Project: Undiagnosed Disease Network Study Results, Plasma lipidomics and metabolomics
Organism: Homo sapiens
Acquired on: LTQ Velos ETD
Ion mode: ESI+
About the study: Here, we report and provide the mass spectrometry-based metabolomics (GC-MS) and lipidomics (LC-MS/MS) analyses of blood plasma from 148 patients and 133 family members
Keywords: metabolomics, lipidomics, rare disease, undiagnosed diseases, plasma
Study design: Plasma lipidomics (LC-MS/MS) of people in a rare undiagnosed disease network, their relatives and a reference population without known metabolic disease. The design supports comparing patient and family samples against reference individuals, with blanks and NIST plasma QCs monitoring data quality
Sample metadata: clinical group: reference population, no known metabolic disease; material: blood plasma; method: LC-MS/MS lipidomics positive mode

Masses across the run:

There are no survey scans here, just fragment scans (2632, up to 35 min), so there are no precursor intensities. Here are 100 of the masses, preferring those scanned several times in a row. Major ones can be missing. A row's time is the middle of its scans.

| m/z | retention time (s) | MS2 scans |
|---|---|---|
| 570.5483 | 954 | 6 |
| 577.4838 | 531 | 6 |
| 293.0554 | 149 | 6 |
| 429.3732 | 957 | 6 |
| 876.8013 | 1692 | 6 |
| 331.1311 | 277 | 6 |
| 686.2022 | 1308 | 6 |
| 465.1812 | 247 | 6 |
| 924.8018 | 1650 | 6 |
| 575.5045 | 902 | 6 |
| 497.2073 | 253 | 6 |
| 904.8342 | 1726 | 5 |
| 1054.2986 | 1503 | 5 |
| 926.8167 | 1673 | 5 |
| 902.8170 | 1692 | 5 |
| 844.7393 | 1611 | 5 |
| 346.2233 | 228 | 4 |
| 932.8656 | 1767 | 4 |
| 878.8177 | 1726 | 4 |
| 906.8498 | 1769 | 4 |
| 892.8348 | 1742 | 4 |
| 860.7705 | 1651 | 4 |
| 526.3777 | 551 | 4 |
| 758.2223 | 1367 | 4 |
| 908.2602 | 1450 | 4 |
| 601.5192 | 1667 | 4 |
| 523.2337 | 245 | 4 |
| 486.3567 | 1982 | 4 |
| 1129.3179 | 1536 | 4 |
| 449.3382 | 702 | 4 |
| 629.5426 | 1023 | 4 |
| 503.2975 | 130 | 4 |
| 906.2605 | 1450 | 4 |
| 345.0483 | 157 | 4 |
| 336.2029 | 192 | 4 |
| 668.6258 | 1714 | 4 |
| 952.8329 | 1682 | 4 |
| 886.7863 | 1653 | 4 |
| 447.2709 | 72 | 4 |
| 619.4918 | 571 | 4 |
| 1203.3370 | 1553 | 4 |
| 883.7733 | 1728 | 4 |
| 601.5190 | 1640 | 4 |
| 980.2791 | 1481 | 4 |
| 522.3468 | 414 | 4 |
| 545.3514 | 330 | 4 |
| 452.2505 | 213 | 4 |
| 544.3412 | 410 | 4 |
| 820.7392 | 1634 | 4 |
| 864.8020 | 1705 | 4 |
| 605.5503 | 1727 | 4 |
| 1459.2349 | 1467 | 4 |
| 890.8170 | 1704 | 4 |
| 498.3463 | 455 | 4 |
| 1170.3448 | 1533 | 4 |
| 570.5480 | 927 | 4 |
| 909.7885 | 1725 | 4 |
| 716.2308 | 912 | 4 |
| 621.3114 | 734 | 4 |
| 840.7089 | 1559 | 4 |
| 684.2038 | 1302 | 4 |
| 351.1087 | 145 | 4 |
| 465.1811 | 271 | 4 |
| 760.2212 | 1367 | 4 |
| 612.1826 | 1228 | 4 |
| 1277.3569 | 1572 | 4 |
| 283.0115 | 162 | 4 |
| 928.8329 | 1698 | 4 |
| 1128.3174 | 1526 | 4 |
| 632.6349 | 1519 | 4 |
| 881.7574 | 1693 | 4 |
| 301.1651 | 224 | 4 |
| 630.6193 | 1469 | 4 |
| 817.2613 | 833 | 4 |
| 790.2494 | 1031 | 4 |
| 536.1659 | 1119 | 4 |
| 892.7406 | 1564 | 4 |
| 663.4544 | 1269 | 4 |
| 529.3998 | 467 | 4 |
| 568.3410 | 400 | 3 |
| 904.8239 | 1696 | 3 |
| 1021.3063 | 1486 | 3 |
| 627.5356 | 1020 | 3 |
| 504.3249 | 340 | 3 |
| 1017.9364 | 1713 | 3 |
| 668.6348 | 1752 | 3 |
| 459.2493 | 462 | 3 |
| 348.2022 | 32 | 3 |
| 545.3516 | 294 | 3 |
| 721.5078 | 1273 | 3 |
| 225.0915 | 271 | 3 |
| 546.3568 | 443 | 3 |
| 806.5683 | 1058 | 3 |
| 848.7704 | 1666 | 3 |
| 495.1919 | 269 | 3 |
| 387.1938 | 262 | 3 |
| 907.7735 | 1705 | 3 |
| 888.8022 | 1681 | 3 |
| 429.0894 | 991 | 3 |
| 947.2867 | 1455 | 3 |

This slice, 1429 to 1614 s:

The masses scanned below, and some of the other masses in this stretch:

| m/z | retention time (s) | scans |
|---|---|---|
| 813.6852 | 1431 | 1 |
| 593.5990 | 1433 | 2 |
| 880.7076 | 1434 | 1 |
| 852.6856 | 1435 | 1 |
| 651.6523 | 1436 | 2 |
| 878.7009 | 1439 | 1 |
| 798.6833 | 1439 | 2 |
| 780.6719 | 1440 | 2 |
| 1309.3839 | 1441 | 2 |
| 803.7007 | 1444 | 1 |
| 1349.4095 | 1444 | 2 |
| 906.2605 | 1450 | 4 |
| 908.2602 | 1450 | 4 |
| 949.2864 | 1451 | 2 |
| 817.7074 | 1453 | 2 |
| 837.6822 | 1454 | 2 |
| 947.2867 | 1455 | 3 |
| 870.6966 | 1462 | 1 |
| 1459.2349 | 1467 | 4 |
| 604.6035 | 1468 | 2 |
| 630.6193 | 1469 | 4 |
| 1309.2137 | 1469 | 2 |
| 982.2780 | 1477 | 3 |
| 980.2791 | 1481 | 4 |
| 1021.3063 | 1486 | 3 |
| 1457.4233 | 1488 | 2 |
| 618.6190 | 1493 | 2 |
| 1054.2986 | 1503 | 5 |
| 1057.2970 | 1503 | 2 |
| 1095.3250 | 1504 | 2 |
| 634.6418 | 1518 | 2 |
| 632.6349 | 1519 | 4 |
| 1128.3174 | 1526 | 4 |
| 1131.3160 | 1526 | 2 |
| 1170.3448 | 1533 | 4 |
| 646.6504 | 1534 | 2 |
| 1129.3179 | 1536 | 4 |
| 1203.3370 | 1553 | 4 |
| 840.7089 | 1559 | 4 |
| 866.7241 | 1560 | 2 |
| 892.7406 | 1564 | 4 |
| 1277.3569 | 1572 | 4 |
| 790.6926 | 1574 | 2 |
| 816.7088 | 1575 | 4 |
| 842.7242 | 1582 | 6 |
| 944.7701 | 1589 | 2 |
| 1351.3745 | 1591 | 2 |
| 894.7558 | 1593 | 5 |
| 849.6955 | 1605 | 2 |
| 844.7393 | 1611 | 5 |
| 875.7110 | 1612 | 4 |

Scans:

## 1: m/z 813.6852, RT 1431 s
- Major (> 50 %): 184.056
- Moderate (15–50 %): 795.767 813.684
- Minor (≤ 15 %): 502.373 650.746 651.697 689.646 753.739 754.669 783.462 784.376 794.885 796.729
Tentative composition C47H94N2O6P+. A better scan would help confirm this. Some main peaks are unassigned, so the spectrum may be mixed.

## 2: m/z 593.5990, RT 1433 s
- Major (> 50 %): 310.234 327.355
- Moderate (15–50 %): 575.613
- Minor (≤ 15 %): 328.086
Tentative composition C38H77N2O2+. A better scan would help confirm this. Some main peaks are unassigned, so the spectrum may be mixed.

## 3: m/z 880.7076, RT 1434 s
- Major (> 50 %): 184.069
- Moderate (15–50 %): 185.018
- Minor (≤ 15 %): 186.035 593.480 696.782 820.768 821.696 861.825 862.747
Tentative composition C52H97NO7P+. What was isolated is the M+2 isotope of that ion.

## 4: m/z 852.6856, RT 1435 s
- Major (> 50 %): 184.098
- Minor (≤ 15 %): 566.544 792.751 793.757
Likely the lipid PC O-42:4 (C50H94NO7P, [M+H]+). A better scan would help confirm this.
Peak formulas, by exact mass:
  184.098 C9H14NO3+

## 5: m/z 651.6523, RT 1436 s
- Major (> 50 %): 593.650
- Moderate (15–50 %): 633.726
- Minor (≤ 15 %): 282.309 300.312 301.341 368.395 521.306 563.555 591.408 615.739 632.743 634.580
Reads as inorganic or metal-containing ion. A better scan would help confirm this.

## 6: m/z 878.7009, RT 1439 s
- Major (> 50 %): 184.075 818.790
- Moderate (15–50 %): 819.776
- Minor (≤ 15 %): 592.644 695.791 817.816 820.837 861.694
Ion C52H97NO7P+, likely [M+H]+ of C52H96NO7P; structure open.
Peak formulas, by exact mass:
  184.075 C12H10NO+

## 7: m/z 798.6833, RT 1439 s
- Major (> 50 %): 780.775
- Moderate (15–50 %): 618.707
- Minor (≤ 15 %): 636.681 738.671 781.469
The ion is C47H92NO8+. A better scan would help confirm this. Some main peaks are unassigned, so the spectrum may be mixed.

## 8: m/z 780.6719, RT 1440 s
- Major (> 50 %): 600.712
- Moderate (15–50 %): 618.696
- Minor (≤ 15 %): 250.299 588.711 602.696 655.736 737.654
The ion is C47H90NO7+. A better scan would help confirm this. Some main peaks are unassigned, so the spectrum may be mixed.

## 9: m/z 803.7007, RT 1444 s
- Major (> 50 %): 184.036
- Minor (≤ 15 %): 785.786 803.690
Tentative composition C46H96N2O6P+. A better scan would help confirm this.

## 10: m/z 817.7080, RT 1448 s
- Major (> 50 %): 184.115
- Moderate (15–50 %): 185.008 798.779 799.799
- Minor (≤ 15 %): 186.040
Tentative composition C47H96N2O6P+. What was isolated is the M+2 isotope of that ion.

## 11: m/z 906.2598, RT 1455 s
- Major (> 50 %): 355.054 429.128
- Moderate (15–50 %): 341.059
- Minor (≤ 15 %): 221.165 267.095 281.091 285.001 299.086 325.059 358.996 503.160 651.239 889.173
Reads as siloxane background ion. A better scan would help confirm this.

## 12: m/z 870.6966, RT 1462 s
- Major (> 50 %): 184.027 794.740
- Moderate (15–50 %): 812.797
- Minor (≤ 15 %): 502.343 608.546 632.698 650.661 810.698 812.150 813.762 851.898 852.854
Tentative composition C50H97NO8P+. A better scan would help confirm this.

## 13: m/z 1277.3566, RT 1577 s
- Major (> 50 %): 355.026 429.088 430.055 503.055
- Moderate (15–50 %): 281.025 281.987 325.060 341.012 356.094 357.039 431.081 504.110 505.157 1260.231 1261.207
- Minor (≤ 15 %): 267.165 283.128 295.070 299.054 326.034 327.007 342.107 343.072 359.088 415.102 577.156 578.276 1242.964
Reads as siloxane background ion. A better scan would help confirm this.

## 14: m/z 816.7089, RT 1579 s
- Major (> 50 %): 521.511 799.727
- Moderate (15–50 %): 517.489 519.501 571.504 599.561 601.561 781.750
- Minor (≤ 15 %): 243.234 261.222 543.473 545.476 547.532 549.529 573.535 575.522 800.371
Tentative composition C51H94NO6+.

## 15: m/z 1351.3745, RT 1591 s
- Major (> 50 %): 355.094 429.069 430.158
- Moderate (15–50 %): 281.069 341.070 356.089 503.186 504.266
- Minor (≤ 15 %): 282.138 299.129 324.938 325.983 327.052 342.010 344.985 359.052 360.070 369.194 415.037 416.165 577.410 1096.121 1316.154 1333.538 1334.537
Reads as siloxane background ion. A better scan would help confirm this.

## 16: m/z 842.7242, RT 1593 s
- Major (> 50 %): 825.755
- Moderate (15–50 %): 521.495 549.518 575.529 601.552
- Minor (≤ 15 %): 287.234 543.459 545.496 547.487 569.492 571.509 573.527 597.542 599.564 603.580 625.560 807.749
Tentative composition C53H96NO6+. Some main peaks are unassigned, so the spectrum may be mixed.

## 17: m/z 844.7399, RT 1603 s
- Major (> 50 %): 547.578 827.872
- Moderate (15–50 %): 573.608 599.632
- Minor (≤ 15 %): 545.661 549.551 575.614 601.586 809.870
Tentative composition C53H98NO6+.

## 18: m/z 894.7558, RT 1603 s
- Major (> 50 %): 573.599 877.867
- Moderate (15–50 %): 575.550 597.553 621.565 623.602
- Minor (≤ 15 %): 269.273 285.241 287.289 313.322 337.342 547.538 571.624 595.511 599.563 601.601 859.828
Tentative composition C57H100NO6+.

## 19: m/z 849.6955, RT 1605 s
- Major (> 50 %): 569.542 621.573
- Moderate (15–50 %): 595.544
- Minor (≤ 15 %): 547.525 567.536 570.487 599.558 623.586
The ion is C53H94NaO6+. A better scan would help confirm this.

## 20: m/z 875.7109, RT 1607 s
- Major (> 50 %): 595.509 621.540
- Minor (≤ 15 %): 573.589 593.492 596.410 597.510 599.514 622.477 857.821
Tentative composition C55H96NaO6+.

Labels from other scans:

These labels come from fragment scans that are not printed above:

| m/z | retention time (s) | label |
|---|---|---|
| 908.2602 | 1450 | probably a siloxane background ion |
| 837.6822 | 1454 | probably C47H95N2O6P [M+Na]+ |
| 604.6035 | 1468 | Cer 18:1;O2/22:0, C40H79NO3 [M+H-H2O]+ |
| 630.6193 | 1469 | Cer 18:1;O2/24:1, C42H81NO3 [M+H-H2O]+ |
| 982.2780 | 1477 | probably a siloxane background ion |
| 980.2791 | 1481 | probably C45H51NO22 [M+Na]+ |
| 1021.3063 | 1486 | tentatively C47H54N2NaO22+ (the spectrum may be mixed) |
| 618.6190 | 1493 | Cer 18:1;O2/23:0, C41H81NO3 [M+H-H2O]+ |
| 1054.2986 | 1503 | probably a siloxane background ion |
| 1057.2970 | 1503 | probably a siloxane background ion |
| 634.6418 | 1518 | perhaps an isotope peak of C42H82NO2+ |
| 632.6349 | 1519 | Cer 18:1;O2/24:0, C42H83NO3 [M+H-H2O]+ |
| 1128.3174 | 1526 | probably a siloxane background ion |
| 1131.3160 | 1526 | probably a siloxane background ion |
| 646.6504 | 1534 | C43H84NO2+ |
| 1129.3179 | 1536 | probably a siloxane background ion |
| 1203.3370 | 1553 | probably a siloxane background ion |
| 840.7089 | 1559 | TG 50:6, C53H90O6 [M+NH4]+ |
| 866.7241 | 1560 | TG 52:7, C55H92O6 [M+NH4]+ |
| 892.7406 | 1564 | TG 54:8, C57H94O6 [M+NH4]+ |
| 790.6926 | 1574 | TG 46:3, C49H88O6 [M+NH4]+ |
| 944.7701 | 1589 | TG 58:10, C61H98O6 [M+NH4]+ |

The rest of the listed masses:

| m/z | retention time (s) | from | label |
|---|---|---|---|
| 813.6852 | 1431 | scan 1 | tentatively C47H94N2O6P+ (the spectrum may be mixed) |
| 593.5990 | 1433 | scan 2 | tentatively C38H77N2O2+ (the spectrum may be mixed) |
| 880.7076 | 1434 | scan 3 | perhaps an isotope peak of C52H97NO7P+ |
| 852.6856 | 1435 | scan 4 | likely PC O-42:4, C50H94NO7P [M+H]+ |
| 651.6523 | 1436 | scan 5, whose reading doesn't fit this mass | unknown |
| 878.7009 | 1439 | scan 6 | probably C52H96NO7P [M+H]+ |
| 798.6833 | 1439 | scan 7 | probably C47H92NO8+ (the spectrum may be mixed) |
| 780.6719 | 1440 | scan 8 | probably C47H90NO7+ (the spectrum may be mixed) |
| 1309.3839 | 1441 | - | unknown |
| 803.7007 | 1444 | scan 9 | tentatively C46H96N2O6P+ |
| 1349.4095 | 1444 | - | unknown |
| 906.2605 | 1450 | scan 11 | probably a siloxane background ion |
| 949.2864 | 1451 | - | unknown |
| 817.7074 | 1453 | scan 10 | perhaps an isotope peak of C47H96N2O6P+ |
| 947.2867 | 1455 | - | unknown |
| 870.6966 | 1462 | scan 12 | tentatively C50H97NO8P+ |
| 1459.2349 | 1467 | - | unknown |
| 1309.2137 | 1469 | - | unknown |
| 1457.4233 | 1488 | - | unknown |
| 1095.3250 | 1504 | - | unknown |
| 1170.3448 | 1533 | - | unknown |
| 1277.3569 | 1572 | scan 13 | probably a siloxane background ion |
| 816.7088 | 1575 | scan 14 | tentatively C51H94NO6+ |
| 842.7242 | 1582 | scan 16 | tentatively C53H96NO6+ (the spectrum may be mixed) |
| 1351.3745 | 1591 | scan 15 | probably a siloxane background ion |
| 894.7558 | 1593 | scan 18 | tentatively C57H100NO6+ |
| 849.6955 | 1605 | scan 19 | probably C53H94NaO6+ |
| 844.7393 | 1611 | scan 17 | tentatively C53H98NO6+ |
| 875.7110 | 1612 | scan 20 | tentatively C55H96NaO6+ |